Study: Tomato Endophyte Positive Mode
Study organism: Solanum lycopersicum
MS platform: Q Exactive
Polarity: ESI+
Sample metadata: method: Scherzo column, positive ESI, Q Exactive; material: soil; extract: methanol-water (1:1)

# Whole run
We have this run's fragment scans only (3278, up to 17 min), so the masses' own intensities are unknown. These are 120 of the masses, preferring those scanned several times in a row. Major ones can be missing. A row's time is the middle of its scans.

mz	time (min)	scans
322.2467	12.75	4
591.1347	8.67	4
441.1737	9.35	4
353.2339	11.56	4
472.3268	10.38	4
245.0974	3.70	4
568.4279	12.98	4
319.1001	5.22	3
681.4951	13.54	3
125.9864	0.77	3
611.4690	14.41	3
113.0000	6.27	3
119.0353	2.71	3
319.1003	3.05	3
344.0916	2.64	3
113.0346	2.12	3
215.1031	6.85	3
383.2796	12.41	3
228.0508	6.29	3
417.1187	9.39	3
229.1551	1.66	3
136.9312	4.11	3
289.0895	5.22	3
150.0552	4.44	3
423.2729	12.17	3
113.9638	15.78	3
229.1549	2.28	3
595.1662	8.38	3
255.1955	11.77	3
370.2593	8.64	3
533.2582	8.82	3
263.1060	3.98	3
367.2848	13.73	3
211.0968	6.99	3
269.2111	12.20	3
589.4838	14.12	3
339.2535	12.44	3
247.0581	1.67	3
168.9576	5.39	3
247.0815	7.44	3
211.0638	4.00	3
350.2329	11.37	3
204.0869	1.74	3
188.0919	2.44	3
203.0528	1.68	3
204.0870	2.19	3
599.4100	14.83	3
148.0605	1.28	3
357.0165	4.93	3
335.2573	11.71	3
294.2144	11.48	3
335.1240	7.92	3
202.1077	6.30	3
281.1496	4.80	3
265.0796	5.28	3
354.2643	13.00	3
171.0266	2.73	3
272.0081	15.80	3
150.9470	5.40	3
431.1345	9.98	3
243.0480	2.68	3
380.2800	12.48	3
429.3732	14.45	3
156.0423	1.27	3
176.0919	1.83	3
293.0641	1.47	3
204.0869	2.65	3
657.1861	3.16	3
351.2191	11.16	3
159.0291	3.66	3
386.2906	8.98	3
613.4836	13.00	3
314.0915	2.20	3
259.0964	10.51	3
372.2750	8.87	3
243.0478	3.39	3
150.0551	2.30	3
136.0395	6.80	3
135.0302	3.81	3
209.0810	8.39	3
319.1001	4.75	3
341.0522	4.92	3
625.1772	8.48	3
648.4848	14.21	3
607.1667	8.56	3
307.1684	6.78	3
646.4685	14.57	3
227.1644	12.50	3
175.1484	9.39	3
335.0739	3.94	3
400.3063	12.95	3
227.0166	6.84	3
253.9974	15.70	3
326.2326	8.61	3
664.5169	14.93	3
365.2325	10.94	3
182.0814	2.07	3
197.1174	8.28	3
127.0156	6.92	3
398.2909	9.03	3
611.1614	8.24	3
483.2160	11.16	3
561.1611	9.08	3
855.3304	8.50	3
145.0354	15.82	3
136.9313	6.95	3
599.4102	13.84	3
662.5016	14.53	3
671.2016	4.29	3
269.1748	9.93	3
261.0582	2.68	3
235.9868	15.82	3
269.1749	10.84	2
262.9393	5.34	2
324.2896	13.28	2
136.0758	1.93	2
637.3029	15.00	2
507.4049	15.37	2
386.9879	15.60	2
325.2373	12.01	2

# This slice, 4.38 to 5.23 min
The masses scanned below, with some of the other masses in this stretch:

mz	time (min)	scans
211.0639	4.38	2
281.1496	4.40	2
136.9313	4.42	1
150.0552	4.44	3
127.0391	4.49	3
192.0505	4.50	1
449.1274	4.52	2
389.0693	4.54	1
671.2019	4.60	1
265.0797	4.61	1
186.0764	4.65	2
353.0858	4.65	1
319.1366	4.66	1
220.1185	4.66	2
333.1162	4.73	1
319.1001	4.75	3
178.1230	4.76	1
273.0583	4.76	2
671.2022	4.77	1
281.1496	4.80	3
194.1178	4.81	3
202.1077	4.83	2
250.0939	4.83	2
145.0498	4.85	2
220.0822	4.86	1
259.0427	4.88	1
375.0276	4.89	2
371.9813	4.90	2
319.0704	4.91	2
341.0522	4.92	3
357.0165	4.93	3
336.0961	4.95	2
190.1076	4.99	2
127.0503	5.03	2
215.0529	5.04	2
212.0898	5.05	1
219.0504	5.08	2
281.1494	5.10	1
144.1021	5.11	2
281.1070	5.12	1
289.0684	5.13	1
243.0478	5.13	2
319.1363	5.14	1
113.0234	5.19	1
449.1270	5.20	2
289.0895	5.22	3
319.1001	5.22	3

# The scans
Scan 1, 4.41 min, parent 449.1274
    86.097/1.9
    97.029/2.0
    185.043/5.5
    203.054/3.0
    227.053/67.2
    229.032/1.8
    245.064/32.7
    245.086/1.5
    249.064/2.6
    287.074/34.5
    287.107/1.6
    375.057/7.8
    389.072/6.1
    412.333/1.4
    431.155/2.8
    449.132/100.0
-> Candidate ion formulas, none certain: C23H21N4O4S+ 0.09. Neutral losses: C6H10O5 to 287.074.

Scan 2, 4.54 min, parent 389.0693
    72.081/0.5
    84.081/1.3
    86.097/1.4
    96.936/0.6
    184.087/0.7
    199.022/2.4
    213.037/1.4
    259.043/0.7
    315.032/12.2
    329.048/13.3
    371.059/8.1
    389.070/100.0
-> Neutral losses: H2O to 371.059, C2H4O2 to 329.048, C6H8O6 to 213.037. Small ions: 86.097 C5H12N+, 84.081 C5H10N+.

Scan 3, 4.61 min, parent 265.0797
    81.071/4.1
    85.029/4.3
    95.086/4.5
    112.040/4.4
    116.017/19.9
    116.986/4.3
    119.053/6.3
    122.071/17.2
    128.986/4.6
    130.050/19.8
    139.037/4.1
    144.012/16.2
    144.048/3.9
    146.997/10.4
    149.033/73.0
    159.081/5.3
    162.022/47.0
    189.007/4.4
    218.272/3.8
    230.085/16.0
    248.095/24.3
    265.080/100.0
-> [M+Na]+ of C10H14N2O5; a weak lead is Thymidine, Cc1cn(C2CC(O)C(CO)O2)c(=O)[nH]c1=O or something close to it.

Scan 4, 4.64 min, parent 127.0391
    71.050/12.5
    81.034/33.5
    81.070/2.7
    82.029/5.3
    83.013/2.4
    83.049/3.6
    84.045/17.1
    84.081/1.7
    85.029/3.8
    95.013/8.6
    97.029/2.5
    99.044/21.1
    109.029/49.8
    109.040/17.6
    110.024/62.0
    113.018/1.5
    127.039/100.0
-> Composition C6H7O3+; not identified further. Estimated probability 1.00.
Assigned peaks:
71.050 C4H7O+ (loss of C2O2)
81.034 C5H5O+ (loss of CH2O2)
83.049 C5H7O+ (loss of CO2)
85.029 C4H5O2+ (loss of C2H2O)
95.013 C5H3O2+ (loss of CH4O)
97.029 C5H5O2+ (loss of CH2O)
99.044 C5H7O2+ (loss of CO)
109.029 C6H5O2+ (loss of H2O)
127.039 C6H7O3+ precursor

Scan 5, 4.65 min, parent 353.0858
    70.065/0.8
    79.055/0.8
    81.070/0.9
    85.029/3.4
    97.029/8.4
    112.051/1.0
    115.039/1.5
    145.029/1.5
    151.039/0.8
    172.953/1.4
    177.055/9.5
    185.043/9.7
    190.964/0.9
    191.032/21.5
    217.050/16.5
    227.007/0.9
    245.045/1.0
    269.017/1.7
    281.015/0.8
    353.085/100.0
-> Candidate ion formulas, none certain: C10H18N4O8P+ 0.17; C15H14N4NaO5+ 0.10. Neutral losses: C6H10O5 to 191.032, C6H8O6 to 177.055. Small ions: 115.039 C5H7O3+, 97.029 C5H5O2+, 85.029 C4H5O2+.

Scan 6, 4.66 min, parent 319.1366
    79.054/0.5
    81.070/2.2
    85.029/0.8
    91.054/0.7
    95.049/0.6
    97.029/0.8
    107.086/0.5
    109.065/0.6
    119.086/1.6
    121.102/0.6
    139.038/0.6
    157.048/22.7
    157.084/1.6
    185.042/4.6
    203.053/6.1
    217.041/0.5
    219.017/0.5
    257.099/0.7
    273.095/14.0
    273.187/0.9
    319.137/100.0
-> Likely formula C12H24O8 ([M+Na]+, ion C12H24NaO8+). Estimated probability 0.92.
Assigned peaks:
81.070 C6H9+
119.086 C9H11+
157.048 C5H10NaO4+ (loss of C7H14O4)
157.084 C6H14NaO3+ (loss of C6H10O5)
185.042 C6H10NaO5+ (loss of C6H14O3)
203.053 C6H12NaO6+ (loss of C6H12O2)
273.095 C10H18NaO7+ (loss of C2H6O)
319.137 C12H24NaO8+ precursor

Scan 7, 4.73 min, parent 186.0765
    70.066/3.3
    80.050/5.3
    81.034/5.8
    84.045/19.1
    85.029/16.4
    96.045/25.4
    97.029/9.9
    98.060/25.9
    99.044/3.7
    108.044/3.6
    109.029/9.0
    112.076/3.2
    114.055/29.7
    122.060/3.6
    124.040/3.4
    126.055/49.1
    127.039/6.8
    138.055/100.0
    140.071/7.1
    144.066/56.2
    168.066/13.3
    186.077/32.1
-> Likely formula C8H15NO6 ([M+H-2H2O]+, ion C8H12NO4+). Estimated probability 0.85.
Possible structures for C8H15NO6 [M+H-2H2O]+ (probability):
N-acetylglucosamine, CC(=O)NC1C(O)OC(CO)C(O)C1O: 21%
N-Acetyl-D-Mannosamine, CC(=O)NC(C=O)C(O)C(O)C(O)CO: 17%
other: 62%
Assigned peaks:
80.050 C5H6N+ (loss of C3H6O4)
81.034 C5H5O+ (loss of C3H7NO3)
84.045 C4H6NO+ (loss of C4H6O3)
85.029 C4H5O2+ (loss of C4H7NO2)
96.045 C5H6NO+ (loss of C3H6O3)
97.029 C5H5O2+ (loss of C3H7NO2)
98.060 C5H8NO+ (loss of C3H4O3)
109.029 C6H5O2+ (loss of C2H7NO2)
114.055 C5H8NO2+ (loss of C3H4O2)
126.055 C6H8NO2+ (loss of C2H4O2)
127.039 C6H7O3+ (loss of C2H5NO)
138.055 C7H8NO2+ (loss of CH4O2)
140.071 C7H10NO2+ (loss of CH2O2)
144.066 C6H10NO3+ (loss of C2H2O)
168.066 C8H10NO3+ (loss of H2O)
186.077 C8H12NO4+ precursor

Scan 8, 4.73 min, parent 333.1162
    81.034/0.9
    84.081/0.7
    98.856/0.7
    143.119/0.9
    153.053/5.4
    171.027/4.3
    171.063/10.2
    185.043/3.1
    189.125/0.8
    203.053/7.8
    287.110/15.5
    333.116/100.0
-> Likely formula C12H22O9 ([M+Na]+, ion C12H22NaO9+). Estimated probability 0.96.
Assigned peaks:
81.034 C5H5O+
153.053 C6H10NaO3+ (loss of C6H12O6)
171.027 C5H8NaO5+ (loss of C7H14O4)
171.063 C6H12NaO4+ (loss of C6H10O5)
185.043 C6H10NaO5+ (loss of C6H12O4)
203.053 C6H12NaO6+ (loss of C6H10O3)
287.110 C11H20NaO7+ (loss of CH2O2)
333.116 C12H22NaO9+ precursor

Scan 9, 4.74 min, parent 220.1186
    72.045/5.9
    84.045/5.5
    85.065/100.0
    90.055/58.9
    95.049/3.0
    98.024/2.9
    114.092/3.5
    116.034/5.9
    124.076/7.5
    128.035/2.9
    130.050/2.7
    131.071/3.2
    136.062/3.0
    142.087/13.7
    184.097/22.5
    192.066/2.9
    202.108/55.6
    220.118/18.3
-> [M+H]+ of C9H17NO5. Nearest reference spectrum pantothenic acid, CC(C)(CO)C(O)C(=O)NCCC(=O)O; the fit is partial, so an isomer is as likely.
Assigned peaks:
72.045 C3H6NO+ (loss of C6H12O4)
85.065 C5H9O+ (loss of C4H9NO4)
90.055 C3H8NO2+ (loss of C6H10O3)
95.049 C6H7O+
98.024 C4H4NO2+
116.034 C4H6NO3+ (loss of C5H12O2)
124.076 C7H10NO+
142.087 C7H12NO2+ (loss of C2H6O3)
184.097 C9H14NO3+ (loss of 2 H2O)
202.108 C9H16NO4+ (loss of H2O)
220.118 C9H18NO5+ precursor

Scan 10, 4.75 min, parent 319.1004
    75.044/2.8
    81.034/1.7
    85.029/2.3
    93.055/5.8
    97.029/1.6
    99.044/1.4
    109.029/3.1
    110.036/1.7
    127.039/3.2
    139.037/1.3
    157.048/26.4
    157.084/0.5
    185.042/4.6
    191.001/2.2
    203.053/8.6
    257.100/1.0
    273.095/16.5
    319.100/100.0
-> Likely formula C11H20O9 ([M+Na]+, ion C11H20NaO9+). Estimated probability 0.99.
Assigned peaks:
75.044 C3H7O2+
81.034 C5H5O+
85.029 C4H5O2+
93.055 C3H9O3+
97.029 C5H5O2+
99.044 C5H7O2+
109.029 C6H5O2+
127.039 C6H7O3+
139.037 C5H8NaO3+ (loss of C6H12O6)
157.048 C5H10NaO4+ (loss of C6H10O5)
185.042 C6H10NaO5+ (loss of C5H10O4)
203.053 C6H12NaO6+ (loss of C5H8O3)
273.095 C10H18NaO7+ (loss of CH2O2)
319.100 C11H20NaO9+ precursor

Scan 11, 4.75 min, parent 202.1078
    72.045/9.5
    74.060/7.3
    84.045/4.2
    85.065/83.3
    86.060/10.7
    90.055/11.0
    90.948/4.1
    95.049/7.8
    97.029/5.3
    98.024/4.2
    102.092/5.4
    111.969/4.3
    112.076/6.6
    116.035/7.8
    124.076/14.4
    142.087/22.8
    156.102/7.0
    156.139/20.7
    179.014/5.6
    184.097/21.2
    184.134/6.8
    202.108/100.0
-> Composition C9H16NO4+; not identified further. Estimated probability 1.00.
Assigned peaks:
72.045 C3H6NO+ (loss of C6H10O3)
74.060 C3H8NO+ (loss of C6H8O3)
84.045 C4H6NO+ (loss of C5H10O3)
85.065 C5H9O+ (loss of C4H7NO3)
86.060 C4H8NO+ (loss of C5H8O3)
90.055 C3H8NO2+ (loss of C6H8O2)
95.049 C6H7O+ (loss of C3H9NO3)
97.029 C5H5O2+ (loss of C4H11NO2)
98.024 C4H4NO2+ (loss of C5H12O2)
102.092 C5H12NO+ (loss of C4H4O3)
112.076 C6H10NO+ (loss of C3H6O3)
116.035 C4H6NO3+ (loss of C5H10O)
124.076 C7H10NO+ (loss of C2H6O3)
142.087 C7H12NO2+ (loss of C2H4O2)
156.102 C8H14NO2+ (loss of CH2O2)
184.097 C9H14NO3+ (loss of H2O)
202.108 C9H16NO4+ precursor

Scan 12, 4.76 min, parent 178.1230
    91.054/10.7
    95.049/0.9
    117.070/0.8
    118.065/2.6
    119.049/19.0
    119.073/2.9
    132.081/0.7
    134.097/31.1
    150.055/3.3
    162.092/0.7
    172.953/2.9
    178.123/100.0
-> Composition C11H16NO+; not identified further. Estimated probability 1.00.
Assigned peaks:
91.054 C7H7+ (loss of C4H9NO)
118.065 C8H8N+ (loss of C3H8O)
119.049 C8H7O+ (loss of C3H9N)
134.097 C9H12N+ (loss of C2H4O)
178.123 C11H16NO+ precursor

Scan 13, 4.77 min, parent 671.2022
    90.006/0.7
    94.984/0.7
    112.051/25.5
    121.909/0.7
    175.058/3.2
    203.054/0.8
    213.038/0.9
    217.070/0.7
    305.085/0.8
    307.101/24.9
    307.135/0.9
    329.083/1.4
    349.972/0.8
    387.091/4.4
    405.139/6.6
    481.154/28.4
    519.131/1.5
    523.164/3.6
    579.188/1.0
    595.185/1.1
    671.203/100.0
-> Likely formula C24H40O20 ([M+Na]+, ion C24H40NaO20+). Estimated probability 0.94. Class: Organooxygen compounds.
Assigned peaks:
175.058 C5H12NaO5+
307.101 C10H20NaO9+
329.083 C12H18NaO9+
387.091 C14H20NaO11+
481.154 C17H30NaO14+ (loss of C7H10O6)
519.131 C19H28NaO15+ (loss of C5H12O5)
523.164 C19H32NaO15+ (loss of C5H8O5)
671.203 C24H40NaO20+ precursor

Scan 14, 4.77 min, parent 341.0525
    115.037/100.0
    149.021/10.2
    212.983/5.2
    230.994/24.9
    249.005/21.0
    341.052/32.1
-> [M+Na]+ of C9H18O10S; probably O=S(=O)(O)CC1OC(OCC(O)CO)C(O)C(O)C1O or a near isomer. Estimated probability 0.71.
Assigned peaks:
115.037 C3H8NaO3+
249.005 C6H10NaO7S+ (loss of C3H8O3)
341.052 C9H18NaO10S+ precursor

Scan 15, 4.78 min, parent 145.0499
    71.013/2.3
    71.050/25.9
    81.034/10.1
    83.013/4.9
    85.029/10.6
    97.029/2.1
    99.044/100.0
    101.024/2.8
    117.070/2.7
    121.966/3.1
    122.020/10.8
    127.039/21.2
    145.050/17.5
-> Composition C6H9O4+; not identified further. Estimated probability 1.00.
Assigned peaks:
71.050 C4H7O+ (loss of C2H2O3)
81.034 C5H5O+ (loss of CH2O2 + H2O)
83.013 C4H3O2+ (loss of C2H6O2)
85.029 C4H5O2+ (loss of C2H4O2)
99.044 C5H7O2+ (loss of CH2O2)
127.039 C6H7O3+ (loss of H2O)
145.050 C6H9O4+ precursor

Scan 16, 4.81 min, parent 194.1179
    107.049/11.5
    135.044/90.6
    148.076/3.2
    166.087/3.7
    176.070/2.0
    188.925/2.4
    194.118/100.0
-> Composition C11H16NO2+; not identified further. Estimated probability 0.99.
Assigned peaks:
107.049 C7H7O+ (loss of C4H9NO)
135.044 C8H7O2+ (loss of C3H9N)
166.087 C9H12NO2+ (loss of C2H4)
194.118 C11H16NO2+ precursor

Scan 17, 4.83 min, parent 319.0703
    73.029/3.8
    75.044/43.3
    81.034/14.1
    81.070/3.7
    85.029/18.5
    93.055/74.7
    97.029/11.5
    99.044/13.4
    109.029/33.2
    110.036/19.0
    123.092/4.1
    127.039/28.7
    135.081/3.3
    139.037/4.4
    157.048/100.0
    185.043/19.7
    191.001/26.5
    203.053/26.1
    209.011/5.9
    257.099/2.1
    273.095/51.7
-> Appears at about the same time as scan 14, and together they fit one molecule, C9H18O10S, as [M+Na]+ there and [M+H]+ here. The ion is then C9H19O10S+.
Assigned peaks:
75.044 C3H7O2+
81.034 C5H5O+
85.029 C4H5O2+
93.055 C3H9O3+
97.029 C5H5O2+
99.044 C5H7O2+
109.029 C6H5O2+
110.036 C6H6O2+•
127.039 C6H7O3+
191.001 C6H7O5S+
209.011 C6H9O6S+

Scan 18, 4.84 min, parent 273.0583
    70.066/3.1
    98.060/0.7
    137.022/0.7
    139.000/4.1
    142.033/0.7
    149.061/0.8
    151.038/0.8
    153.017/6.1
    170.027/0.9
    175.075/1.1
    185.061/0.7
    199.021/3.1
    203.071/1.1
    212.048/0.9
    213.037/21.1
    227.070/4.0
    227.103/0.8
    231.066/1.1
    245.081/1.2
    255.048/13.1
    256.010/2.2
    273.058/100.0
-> Neutral losses: H2O to 255.048, C2H4O2 to 213.037. Small ions: 70.066 C4H8N+.

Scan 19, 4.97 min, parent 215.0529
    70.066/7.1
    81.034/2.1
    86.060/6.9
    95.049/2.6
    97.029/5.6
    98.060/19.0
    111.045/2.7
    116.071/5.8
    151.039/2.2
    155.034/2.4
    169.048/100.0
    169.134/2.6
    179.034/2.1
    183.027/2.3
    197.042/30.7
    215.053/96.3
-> Likely formula C7H12O6 ([M+Na]+, ion C7H12NaO6+). Estimated probability 0.97.
Assigned peaks:
97.029 C5H5O2+
169.048 C6H10NaO4+ (loss of CH2O2)
197.042 C7H10NaO5+ (loss of H2O)
215.053 C7H12NaO6+ precursor

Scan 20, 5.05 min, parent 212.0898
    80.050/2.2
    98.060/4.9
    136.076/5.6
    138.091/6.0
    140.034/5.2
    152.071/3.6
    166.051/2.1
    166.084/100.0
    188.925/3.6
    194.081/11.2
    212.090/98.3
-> Composition C8H15NNaO4+; not identified further. This ion alone may not settle the call. Estimated probability 0.95.
Assigned peaks:
98.060 C5H8NO+ (loss of C3H7NaO3)
136.076 C8H10NO+
138.091 C8H12NO+
166.084 C7H13NNaO2+ (loss of CH2O2)
212.090 C8H15NNaO4+ precursor

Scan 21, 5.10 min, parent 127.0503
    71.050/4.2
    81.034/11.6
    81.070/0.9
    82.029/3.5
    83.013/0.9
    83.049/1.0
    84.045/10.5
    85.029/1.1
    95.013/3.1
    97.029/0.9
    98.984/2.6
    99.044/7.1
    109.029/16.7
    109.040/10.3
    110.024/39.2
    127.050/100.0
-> Composition C5H7N2O2+; not identified further. Estimated probability 1.00. Class: Diazines.
Assigned peaks:
71.050 C4H7O+ (loss of CN2O)
82.029 C4H4NO+ (loss of CH3NO)
84.045 C4H6NO+ (loss of HNCO)
109.040 C5H5N2O+ (loss of H2O)
110.024 C5H4NO2+ (loss of NH3)
127.050 C5H7N2O2+ precursor

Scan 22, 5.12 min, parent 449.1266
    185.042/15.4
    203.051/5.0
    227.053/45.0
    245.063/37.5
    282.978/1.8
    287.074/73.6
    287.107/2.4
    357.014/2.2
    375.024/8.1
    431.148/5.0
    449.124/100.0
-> Neutral losses: C6H10O5 to 287.074.

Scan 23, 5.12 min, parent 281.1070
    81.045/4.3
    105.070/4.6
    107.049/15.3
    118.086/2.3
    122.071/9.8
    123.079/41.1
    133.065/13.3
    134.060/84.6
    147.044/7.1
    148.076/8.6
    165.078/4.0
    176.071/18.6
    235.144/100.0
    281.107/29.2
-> Best ion formula, uncertain: C12H17N4O2S+. This scan alone may not settle the call. Estimated probability 0.76.
Assigned peaks:
81.045 C4H5N2+
105.070 C8H9+ (loss of C4H8N4O2S)
107.049 C7H7O+ (loss of C5H10N4OS)
122.071 C6H8N3+ (loss of C6H9NO2S)
123.079 C6H9N3+•
133.065 C9H9O+ (loss of C3H8N4OS)
134.060 C8H8NO+ (loss of C4H9N3OS)
147.044 C9H7O2+ (loss of C3H10N4S)
148.076 C9H10NO+ (loss of C3H7N3OS)
176.071 C10H10NO2+ (loss of C2H7N3S)
281.107 C12H17N4O2S+ precursor

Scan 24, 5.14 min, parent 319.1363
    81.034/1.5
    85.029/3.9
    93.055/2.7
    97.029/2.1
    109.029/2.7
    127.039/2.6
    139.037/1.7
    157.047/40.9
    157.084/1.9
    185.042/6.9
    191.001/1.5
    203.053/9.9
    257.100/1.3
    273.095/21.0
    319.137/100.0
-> Likely formula C12H24O8 ([M+Na]+, ion C12H24NaO8+). Estimated probability 0.93.
Assigned peaks:
85.029 C4H5O2+
93.055 C3H9O3+
97.029 C5H5O2+
109.029 C6H5O2+
127.039 C6H7O3+
139.037 C5H8NaO3+ (loss of C7H16O5)
157.047 C5H10NaO4+ (loss of C7H14O4)
157.084 C6H14NaO3+ (loss of C6H10O5)
185.042 C6H10NaO5+ (loss of C6H14O3)
203.053 C6H12NaO6+ (loss of C6H12O2)
273.095 C10H18NaO7+ (loss of C2H6O)
319.137 C12H24NaO8+ precursor

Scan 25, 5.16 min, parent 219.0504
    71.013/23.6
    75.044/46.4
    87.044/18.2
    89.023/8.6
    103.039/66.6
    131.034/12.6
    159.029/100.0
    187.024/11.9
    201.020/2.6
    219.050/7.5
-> Likely formula C8H10O7 ([M+H]+, ion C8H11O7+). Estimated probability 0.76.
Assigned peaks:
71.013 C3H3O2+ (loss of C5H8O5)
75.044 C3H7O2+ (loss of C5H4O5)
87.044 C4H7O2+ (loss of C4H4O5)
89.023 C3H5O3+ (loss of C5H6O4)
103.039 C4H7O3+ (loss of C4H4O4)
131.034 C5H7O4+ (loss of C3H4O3)
159.029 C6H7O5+ (loss of C2H4O2)
187.024 C7H7O6+ (loss of CH4O)
219.050 C8H11O7+ precursor

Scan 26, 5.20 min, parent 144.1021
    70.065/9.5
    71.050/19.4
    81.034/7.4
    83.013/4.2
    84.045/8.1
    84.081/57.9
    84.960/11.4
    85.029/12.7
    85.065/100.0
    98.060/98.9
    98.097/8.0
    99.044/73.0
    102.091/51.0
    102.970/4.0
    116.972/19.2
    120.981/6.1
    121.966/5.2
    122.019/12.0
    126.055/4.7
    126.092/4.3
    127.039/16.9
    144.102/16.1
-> Composition C7H14NO2+; not identified further. Estimated probability 0.99.
Assigned peaks:
70.065 C4H8N+ (loss of C3H6O2)
71.050 C4H7O+ (loss of C3H7NO)
81.034 C5H5O+
84.045 C4H6NO+ (loss of C3H8O)
84.081 C5H10N+ (loss of C2H4O2)
85.029 C4H5O2+ (loss of C3H9N)
85.065 C5H9O+ (loss of C2H5NO)
98.060 C5H8NO+ (loss of C2H6O)
98.097 C6H12N+ (loss of CH2O2)
99.044 C5H7O2+ (loss of C2H7N)
102.091 C5H12NO+ (loss of C2H2O)
126.092 C7H12NO+ (loss of H2O)
144.102 C7H14NO2+ precursor

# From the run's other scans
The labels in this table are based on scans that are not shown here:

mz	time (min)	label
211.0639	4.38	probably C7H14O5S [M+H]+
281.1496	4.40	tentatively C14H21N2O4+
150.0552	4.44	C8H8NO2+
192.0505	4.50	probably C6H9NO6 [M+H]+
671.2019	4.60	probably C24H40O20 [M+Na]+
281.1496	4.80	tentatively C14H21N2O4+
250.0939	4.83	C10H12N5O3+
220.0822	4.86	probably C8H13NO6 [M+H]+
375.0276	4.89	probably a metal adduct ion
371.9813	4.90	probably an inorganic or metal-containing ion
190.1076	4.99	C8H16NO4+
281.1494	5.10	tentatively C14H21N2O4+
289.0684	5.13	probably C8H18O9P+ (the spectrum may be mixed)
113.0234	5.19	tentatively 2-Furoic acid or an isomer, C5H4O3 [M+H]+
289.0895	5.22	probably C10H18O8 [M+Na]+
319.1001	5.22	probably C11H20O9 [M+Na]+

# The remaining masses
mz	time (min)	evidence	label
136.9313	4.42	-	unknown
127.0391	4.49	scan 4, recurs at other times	C6H7O3+ (perhaps background, or a peak's tail)
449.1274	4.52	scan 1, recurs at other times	unknown (perhaps background, or a peak's tail)
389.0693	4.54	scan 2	unknown
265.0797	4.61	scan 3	tentatively Thymidine or an isomer, C10H14N2O5 [M+Na]+
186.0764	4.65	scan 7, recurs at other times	probably C8H15NO6 [M+H-2H2O]+ (perhaps background, or a peak's tail)
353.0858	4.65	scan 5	unknown
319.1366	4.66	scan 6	probably C12H24O8 [M+Na]+
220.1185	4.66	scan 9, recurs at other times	tentatively pantothenic acid or an isomer, C9H17NO5 [M+H]+ (perhaps background, or a peak's tail)
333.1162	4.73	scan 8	probably C12H22O9 [M+Na]+
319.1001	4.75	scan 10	probably C11H20O9 [M+Na]+
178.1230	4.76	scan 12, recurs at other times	C11H16NO+ (perhaps background, or a peak's tail)
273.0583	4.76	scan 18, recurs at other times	unknown (perhaps background, or a peak's tail)
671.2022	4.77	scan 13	probably C24H40O20 [M+Na]+
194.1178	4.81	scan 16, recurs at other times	C11H16NO2+ (perhaps background, or a peak's tail)
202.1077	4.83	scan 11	C9H16NO4+
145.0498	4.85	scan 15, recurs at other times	C6H9O4+ (perhaps background, or a peak's tail)
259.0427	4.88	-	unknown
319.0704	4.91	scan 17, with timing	probably [M+H]+ of the molecule that gives 341.0522 (likely O=S(=O)(O)CC1OC(OCC(O)CO)C(O)C(O)C1O or an isomer)
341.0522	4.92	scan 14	likely O=S(=O)(O)CC1OC(OCC(O)CO)C(O)C(O)C1O or an isomer, C9H18O10S [M+Na]+
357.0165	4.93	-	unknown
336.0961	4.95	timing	probably [M+NH4]+ of the molecule that gives 341.0522 (likely O=S(=O)(O)CC1OC(OCC(O)CO)C(O)C(O)C1O or an isomer)
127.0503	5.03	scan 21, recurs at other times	C5H7N2O2+ (perhaps background, or a peak's tail)
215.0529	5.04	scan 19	probably C7H12O6 [M+Na]+
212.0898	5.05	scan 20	probably C8H15NNaO4+
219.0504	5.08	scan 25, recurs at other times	probably C8H10O7 [M+H]+ (perhaps background, or a peak's tail)
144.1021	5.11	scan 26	C7H14NO2+
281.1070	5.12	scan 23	tentatively C12H17N4O2S+
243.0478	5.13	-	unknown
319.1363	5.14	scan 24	probably C12H24O8 [M+Na]+
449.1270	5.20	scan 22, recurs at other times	unknown (perhaps background, or a peak's tail)

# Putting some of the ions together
- At 4.92 min, 3 masses probably come from one molecule, likely O=S(=O)(O)CC1OC(OCC(O)CO)C(O)C(O)C1O or an isomer (C9H18O10S): 341.0522 [M+Na]+, 319.0704 [M+H]+ and 336.0961 [M+NH4]+.